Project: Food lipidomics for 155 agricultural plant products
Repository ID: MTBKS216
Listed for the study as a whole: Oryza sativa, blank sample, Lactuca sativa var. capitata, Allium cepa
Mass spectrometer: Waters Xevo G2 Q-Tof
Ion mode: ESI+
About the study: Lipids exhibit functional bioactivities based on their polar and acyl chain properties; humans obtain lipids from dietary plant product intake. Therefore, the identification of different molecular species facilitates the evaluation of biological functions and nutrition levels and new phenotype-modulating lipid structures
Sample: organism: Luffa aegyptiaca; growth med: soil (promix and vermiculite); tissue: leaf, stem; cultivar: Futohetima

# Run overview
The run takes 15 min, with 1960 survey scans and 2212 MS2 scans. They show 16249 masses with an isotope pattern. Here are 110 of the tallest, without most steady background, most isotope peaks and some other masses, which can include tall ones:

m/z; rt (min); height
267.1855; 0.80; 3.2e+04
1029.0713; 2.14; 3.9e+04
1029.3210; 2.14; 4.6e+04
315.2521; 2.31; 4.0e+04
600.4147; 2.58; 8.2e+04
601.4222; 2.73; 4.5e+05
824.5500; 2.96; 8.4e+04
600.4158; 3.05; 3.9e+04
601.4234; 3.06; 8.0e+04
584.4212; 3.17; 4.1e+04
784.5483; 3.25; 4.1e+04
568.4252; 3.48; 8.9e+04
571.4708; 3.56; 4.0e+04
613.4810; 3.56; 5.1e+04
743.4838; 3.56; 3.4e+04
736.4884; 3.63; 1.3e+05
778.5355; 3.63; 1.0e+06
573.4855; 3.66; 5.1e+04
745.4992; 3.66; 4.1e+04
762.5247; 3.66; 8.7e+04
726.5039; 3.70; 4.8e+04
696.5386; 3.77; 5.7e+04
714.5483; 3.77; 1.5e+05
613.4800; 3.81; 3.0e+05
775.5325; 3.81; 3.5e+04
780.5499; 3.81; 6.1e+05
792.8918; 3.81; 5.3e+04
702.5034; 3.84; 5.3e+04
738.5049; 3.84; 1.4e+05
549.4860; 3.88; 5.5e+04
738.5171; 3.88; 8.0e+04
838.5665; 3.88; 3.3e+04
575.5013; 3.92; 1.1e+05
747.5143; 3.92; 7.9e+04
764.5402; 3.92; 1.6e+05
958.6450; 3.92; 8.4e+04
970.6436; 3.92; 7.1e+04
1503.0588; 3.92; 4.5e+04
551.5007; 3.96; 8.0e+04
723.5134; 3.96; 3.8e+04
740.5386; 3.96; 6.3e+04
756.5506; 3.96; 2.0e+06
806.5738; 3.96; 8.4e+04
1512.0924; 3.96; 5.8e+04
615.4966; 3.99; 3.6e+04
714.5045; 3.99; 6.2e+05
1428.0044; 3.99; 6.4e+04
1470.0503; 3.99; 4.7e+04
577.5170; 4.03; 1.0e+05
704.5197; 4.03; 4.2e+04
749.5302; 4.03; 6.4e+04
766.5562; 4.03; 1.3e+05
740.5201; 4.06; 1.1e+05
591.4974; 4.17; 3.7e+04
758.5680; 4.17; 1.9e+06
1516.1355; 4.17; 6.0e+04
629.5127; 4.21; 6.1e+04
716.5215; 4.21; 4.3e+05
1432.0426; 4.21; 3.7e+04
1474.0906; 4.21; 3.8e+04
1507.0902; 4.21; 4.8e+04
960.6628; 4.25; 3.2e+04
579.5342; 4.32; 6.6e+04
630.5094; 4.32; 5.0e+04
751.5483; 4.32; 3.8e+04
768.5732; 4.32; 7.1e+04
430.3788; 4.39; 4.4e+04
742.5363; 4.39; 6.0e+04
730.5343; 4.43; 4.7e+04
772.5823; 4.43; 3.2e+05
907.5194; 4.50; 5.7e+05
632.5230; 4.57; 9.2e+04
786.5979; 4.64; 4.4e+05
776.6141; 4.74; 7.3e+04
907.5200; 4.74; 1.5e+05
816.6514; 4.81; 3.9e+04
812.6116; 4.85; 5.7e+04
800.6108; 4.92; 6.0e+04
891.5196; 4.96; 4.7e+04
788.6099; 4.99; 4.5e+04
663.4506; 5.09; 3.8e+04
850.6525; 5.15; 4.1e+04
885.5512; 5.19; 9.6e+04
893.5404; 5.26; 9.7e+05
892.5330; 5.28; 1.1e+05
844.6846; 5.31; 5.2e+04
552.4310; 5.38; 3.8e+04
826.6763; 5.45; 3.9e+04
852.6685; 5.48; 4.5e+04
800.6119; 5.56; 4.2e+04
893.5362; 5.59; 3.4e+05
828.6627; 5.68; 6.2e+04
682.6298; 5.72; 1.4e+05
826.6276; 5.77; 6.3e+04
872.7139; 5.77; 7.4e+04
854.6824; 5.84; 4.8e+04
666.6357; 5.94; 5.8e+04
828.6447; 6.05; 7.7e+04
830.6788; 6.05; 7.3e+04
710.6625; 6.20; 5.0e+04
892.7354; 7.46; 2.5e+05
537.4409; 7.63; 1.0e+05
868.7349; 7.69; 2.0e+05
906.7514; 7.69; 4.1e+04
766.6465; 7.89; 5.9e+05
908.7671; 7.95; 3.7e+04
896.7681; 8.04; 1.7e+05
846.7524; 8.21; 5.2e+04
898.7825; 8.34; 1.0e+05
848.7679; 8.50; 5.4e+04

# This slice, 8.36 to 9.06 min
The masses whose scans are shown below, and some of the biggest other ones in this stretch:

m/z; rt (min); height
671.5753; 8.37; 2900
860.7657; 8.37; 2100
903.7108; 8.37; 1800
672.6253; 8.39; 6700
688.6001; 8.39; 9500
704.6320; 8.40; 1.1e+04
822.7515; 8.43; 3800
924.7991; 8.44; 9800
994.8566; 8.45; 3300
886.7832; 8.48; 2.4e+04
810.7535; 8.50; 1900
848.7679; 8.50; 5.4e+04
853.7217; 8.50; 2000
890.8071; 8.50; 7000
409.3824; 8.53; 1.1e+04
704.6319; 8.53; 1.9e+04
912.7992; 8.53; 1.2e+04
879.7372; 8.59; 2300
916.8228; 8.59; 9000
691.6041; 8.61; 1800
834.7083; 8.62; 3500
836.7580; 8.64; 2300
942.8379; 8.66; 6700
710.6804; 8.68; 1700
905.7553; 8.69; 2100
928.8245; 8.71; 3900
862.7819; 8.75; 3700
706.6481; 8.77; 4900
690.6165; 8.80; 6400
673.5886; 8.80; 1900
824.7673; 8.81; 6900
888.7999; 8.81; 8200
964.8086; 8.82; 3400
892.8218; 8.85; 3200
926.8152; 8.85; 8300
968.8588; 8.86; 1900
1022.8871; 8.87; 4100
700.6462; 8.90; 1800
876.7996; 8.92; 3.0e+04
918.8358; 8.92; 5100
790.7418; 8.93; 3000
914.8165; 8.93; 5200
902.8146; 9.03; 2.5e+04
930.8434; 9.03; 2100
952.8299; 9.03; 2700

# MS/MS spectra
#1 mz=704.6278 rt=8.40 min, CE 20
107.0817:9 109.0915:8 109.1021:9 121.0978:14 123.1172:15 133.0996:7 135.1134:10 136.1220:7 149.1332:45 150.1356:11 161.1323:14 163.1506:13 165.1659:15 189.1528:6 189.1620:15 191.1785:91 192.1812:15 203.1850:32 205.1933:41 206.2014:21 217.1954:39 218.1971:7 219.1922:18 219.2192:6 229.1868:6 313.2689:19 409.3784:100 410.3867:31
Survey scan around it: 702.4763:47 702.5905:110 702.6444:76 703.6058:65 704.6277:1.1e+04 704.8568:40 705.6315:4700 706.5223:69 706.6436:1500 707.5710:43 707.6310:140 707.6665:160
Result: Best ion formula, uncertain: C48H82NO2+. This scan alone may not settle the call.

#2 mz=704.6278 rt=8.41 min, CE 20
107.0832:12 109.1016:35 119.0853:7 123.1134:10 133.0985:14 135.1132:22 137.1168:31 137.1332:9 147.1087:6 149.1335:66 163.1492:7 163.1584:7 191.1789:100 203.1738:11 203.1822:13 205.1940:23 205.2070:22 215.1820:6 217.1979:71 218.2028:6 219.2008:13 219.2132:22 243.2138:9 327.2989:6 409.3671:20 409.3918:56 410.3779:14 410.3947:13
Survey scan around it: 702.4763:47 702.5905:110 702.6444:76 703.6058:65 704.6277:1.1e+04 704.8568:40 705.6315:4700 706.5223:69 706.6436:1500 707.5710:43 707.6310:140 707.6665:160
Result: Best ion formula, uncertain: C48H82NO2+. This scan alone may not settle the call.

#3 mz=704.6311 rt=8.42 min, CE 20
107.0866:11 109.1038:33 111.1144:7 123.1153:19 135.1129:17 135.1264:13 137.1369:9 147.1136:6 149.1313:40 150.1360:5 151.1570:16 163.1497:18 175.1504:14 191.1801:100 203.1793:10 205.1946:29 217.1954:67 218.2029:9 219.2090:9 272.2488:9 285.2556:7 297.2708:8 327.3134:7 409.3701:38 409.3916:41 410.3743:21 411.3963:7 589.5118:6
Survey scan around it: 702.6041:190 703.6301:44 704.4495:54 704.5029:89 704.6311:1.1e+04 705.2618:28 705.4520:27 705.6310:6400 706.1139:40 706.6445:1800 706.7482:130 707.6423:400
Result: Best ion formula, uncertain: C48H82NO2+. This scan alone may not settle the call.

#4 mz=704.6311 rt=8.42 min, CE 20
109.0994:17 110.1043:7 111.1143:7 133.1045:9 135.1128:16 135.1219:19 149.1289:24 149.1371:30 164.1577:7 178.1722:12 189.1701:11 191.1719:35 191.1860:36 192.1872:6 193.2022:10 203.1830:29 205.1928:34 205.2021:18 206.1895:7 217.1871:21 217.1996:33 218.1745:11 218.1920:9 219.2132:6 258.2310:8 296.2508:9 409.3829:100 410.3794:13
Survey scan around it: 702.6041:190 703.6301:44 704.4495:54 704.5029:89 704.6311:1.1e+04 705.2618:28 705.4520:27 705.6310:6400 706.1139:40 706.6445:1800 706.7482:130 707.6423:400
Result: C48H82NO2+; most likely C48H78O2 as [M+NH4]+. No structure assigned. Much of the strong signal is not assigned to this ion.

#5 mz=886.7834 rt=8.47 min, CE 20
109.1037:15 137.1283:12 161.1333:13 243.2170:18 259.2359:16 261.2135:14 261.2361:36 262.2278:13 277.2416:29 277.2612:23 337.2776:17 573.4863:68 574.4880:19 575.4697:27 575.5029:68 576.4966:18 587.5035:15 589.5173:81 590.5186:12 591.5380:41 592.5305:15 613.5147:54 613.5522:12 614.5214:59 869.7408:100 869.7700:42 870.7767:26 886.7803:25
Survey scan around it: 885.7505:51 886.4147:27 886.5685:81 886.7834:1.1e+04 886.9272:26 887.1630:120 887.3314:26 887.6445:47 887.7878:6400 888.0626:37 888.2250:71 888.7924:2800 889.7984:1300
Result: Ion formula C56H104NO6+; adduct and structure open. Class: Glycerolipids. This scan alone may not settle the call.

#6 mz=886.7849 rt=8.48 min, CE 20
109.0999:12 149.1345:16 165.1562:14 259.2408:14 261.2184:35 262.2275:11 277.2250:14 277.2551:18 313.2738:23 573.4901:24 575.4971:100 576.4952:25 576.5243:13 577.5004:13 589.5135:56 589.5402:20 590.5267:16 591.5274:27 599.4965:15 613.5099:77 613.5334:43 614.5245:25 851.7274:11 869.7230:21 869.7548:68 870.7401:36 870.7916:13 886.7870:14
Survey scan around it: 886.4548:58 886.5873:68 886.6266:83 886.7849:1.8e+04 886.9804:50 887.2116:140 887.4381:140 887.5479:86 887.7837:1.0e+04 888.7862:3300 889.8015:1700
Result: Ion formula C56H104NO6+; adduct and structure open. This scan alone may not settle the call.

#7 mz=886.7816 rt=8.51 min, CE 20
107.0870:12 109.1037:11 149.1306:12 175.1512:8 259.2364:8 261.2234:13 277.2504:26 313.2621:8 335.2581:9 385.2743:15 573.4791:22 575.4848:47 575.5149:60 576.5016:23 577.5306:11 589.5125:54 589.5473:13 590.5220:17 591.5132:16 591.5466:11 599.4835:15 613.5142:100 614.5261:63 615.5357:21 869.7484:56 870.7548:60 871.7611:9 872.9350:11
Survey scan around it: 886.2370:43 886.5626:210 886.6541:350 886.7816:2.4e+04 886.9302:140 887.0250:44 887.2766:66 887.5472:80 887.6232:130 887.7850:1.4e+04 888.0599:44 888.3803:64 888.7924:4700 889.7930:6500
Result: Ion formula C56H104NO6+; adduct and structure open. This scan alone may not settle the call.

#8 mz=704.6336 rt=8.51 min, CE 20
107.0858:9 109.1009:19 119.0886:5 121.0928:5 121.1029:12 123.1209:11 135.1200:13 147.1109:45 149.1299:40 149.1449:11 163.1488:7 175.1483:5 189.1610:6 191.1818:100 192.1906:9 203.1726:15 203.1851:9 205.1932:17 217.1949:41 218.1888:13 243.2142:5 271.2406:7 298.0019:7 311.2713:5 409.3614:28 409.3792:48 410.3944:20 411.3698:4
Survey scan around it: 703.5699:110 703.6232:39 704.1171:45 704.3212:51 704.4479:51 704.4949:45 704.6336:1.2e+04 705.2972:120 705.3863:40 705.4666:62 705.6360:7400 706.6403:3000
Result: Ion formula C48H82NO2+; adduct and structure open. This scan alone may not settle the call. Much of the strong signal is not assigned to this ion.

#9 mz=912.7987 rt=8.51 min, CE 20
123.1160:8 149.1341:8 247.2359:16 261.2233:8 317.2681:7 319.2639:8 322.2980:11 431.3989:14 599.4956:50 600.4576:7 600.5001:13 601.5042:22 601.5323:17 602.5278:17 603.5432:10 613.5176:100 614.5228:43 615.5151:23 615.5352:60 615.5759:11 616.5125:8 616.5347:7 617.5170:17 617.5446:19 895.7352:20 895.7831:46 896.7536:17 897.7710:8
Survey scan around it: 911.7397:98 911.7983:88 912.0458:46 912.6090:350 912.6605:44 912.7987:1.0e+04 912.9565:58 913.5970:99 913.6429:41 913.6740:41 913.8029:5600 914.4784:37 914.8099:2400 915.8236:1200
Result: Ion formula C58H106NO6+; adduct and structure open. This scan alone may not settle the call.

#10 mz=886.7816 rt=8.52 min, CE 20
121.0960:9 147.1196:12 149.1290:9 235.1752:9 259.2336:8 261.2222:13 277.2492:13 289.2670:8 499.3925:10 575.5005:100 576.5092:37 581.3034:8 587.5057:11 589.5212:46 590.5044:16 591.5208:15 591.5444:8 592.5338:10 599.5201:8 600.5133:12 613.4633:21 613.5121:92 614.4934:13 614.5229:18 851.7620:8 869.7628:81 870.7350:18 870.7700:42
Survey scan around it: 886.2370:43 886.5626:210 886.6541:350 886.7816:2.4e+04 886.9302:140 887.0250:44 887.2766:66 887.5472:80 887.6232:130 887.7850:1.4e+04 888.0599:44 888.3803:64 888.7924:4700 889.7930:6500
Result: Best ion formula, uncertain: C56H104NO6+.

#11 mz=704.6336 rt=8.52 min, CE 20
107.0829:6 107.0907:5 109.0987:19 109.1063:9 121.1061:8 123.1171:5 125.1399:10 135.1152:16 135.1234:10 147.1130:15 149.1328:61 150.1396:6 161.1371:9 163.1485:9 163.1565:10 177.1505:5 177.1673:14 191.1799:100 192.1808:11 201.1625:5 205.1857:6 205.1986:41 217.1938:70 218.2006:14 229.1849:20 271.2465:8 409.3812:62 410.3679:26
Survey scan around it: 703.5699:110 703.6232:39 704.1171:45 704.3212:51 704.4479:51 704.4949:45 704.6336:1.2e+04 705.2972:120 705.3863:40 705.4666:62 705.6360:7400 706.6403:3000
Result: C48H82NO2+; most likely C48H78O2 as [M+NH4]+. No structure assigned. This scan alone may not settle the call.
Possible structures for C48H78O2 [M+NH4]+ (probability):
  0.09 CCC=CCC=CCC=CCCCCCCCC(=O)OC1CCC2(C)C(CCC3(C)C2CC=C2C4C(C)C(C)CCC4(C)CCC23C)C1(C)C
  0.05 C=C(C)C1CCC2(C)CCC3(C)C(CCC4C5(C)CCC(OC(=O)CCCCCCCC=CCC=CCC=CCC)C(C)(C)C5CCC43C)C12
  0.04 CCC=CCC=CCC=CCCCCCCCC(=O)OC1CCC2(C)C3=C(CCC2C1(C)C)C1(C)CCC(C(C)CCC=C(C)C)C1(C)CC3
  0.82 something else

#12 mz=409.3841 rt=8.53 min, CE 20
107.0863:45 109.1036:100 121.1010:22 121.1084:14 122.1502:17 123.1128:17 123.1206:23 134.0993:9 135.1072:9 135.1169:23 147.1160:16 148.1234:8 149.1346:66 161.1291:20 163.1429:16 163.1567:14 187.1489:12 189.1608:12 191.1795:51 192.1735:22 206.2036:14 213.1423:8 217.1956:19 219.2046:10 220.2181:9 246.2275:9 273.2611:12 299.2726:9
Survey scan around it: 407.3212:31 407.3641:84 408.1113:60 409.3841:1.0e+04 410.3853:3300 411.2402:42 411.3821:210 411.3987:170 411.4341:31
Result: Appears at about the same time as scan 11, which has this ion among its fragments, so it may be a piece broken off in the ion source. Going by this scan only: Ion formula C30H49+; adduct and structure open. This scan alone may not settle the call. Much of the strong signal is not assigned to this ion.

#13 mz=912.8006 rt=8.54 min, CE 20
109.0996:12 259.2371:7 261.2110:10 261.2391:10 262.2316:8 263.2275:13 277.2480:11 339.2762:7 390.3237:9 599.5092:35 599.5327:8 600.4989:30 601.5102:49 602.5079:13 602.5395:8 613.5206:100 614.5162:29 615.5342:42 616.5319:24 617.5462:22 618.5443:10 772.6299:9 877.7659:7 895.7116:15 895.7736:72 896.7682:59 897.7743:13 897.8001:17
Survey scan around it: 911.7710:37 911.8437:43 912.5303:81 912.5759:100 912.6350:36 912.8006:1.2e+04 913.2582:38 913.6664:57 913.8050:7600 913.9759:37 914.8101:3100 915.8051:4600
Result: Ion formula C58H106NO6+; adduct and structure open. Class: Glycerolipids.

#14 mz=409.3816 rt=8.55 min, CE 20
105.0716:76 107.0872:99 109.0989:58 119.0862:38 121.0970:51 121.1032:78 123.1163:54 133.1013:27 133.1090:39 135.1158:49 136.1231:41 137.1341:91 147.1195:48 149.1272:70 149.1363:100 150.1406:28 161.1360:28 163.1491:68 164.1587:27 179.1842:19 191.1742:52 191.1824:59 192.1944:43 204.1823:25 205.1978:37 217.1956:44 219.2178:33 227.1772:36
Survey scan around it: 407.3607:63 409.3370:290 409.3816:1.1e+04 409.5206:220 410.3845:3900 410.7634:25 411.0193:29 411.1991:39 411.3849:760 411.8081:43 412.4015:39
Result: Appears at about the same time as scan 11, whose fragments include this mass, so it may be a piece broken off in the ion source. Without that clue: Best ion formula, uncertain: C30H49+. This scan alone may not settle the call. Much of the strong signal is not assigned to this ion.

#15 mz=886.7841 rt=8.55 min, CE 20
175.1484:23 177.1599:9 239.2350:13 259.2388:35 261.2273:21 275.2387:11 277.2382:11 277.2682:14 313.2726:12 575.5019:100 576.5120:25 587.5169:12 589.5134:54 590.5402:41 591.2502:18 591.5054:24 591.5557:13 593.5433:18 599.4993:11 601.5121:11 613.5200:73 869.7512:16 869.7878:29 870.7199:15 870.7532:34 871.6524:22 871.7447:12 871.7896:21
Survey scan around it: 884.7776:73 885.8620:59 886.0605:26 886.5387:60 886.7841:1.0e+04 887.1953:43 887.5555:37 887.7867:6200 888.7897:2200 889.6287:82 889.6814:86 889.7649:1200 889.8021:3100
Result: Ion formula C56H104NO6+; adduct and structure open.

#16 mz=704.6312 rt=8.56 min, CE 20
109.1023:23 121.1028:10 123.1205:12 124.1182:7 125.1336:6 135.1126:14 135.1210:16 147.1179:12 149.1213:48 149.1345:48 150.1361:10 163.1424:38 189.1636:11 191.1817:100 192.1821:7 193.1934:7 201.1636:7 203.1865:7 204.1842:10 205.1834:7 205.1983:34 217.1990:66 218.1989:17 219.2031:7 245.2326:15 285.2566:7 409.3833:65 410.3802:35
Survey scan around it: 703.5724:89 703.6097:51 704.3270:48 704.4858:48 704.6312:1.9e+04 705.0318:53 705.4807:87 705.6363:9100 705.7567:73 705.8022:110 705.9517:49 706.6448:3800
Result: Ion formula C48H82NO2+; adduct and structure open. This scan alone may not settle the call. Much of the strong signal is not assigned to this ion.

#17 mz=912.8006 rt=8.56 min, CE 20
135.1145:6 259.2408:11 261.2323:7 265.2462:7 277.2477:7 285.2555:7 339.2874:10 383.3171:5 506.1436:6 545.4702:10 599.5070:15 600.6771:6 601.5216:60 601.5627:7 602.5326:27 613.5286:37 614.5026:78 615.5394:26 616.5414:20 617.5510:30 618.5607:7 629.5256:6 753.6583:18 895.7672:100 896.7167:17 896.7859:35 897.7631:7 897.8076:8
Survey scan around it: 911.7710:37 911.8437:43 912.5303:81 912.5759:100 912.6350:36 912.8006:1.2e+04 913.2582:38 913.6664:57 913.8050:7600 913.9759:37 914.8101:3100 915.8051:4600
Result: Ion formula C58H106NO6+; adduct and structure open.

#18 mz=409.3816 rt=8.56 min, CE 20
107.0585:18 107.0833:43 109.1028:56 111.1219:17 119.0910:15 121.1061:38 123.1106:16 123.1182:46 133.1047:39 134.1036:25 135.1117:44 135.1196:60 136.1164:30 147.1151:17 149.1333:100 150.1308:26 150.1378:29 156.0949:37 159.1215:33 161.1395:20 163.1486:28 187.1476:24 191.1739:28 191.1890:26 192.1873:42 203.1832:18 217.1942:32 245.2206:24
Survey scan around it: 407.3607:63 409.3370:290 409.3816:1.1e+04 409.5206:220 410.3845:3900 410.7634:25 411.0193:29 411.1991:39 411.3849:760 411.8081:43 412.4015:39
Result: Appears at about the same time as scan 11, whose fragments include this mass, so it may be a piece formed before the scan. From this scan alone: Best ion formula, uncertain: C30H49+. Much of the strong signal is not assigned to this ion.

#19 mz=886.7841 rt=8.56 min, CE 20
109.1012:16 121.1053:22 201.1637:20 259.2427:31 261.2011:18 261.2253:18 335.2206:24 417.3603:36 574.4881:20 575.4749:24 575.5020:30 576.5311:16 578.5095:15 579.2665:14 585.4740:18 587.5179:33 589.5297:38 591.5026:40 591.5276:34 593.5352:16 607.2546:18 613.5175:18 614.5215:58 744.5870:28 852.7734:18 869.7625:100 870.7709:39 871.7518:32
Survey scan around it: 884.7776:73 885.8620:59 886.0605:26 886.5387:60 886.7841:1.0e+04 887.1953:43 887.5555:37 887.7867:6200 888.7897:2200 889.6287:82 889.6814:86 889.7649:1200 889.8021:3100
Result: Precursor loses NH3 to 869.7625. Ion formula C56H104NO6+; adduct and structure open. This scan alone may not settle the call.

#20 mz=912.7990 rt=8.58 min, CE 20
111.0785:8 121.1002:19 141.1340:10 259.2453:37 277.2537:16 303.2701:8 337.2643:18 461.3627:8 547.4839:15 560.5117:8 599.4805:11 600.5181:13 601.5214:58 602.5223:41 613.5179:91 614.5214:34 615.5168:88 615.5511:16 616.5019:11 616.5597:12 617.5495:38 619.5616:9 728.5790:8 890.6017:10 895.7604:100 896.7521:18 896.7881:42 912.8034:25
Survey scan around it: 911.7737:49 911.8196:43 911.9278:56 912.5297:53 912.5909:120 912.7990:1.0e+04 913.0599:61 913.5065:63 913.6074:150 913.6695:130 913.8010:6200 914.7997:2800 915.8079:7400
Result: Ion formula C58H106NO6+; adduct and structure open.

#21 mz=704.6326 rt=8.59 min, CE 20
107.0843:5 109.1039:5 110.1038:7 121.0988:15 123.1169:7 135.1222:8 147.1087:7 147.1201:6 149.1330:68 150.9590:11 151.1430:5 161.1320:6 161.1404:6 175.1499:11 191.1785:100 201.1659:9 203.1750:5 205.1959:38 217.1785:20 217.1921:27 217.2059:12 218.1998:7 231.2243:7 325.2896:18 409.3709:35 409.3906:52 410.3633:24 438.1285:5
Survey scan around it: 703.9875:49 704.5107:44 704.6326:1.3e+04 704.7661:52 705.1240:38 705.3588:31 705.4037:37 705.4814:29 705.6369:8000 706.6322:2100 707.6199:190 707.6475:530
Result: Best ion formula, uncertain: C48H82NO2+.

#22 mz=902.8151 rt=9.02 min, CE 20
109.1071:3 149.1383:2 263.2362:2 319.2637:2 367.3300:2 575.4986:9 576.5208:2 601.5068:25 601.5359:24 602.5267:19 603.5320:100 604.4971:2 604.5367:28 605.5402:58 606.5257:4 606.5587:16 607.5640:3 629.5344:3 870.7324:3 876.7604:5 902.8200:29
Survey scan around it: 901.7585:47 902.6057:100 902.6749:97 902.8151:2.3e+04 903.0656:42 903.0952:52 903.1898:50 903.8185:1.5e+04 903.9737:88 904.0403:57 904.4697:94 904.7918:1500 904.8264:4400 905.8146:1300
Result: Ion formula C57H108NO6+; adduct and structure open. Class: Glycerolipids.

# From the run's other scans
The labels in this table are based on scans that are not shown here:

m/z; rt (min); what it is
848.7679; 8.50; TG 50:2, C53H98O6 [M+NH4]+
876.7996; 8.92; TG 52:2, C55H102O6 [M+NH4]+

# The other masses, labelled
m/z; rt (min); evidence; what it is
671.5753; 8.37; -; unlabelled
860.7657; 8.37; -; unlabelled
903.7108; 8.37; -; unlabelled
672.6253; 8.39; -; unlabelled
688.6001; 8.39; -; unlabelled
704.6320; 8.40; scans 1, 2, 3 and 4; probably C48H78O2 [M+NH4]+ (the spectrum may be mixed)
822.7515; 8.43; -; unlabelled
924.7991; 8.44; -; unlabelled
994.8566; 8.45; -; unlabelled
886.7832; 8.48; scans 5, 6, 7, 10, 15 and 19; probably C56H104NO6+
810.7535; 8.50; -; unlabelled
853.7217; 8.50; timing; probably [M+Na]+ of the molecule that gives 848.7679 (TG 50:2)
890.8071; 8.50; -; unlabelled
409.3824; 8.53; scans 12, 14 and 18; probably C30H49+ (the spectrum may be mixed)
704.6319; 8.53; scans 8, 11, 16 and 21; probably C48H78O2 [M+NH4]+
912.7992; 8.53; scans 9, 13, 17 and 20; probably C58H106NO6+
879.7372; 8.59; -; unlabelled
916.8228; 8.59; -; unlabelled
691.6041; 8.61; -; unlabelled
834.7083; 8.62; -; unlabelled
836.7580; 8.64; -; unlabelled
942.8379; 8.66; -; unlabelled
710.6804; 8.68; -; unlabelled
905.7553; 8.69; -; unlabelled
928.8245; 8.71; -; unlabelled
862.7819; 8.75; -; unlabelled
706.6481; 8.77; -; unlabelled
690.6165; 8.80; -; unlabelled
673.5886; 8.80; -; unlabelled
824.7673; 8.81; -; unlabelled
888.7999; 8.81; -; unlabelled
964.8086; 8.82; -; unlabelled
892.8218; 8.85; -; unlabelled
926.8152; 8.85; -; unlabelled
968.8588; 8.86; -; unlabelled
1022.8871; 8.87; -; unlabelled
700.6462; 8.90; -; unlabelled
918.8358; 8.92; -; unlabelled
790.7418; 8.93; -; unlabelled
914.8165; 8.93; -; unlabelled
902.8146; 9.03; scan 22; C57H108NO6+
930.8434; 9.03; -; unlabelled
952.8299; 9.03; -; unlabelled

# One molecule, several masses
- At 8.50 min, 2 masses probably come from one molecule, TG 50:2 (C53H98O6): 848.7679 [M+NH4]+ and 853.7217 [M+Na]+.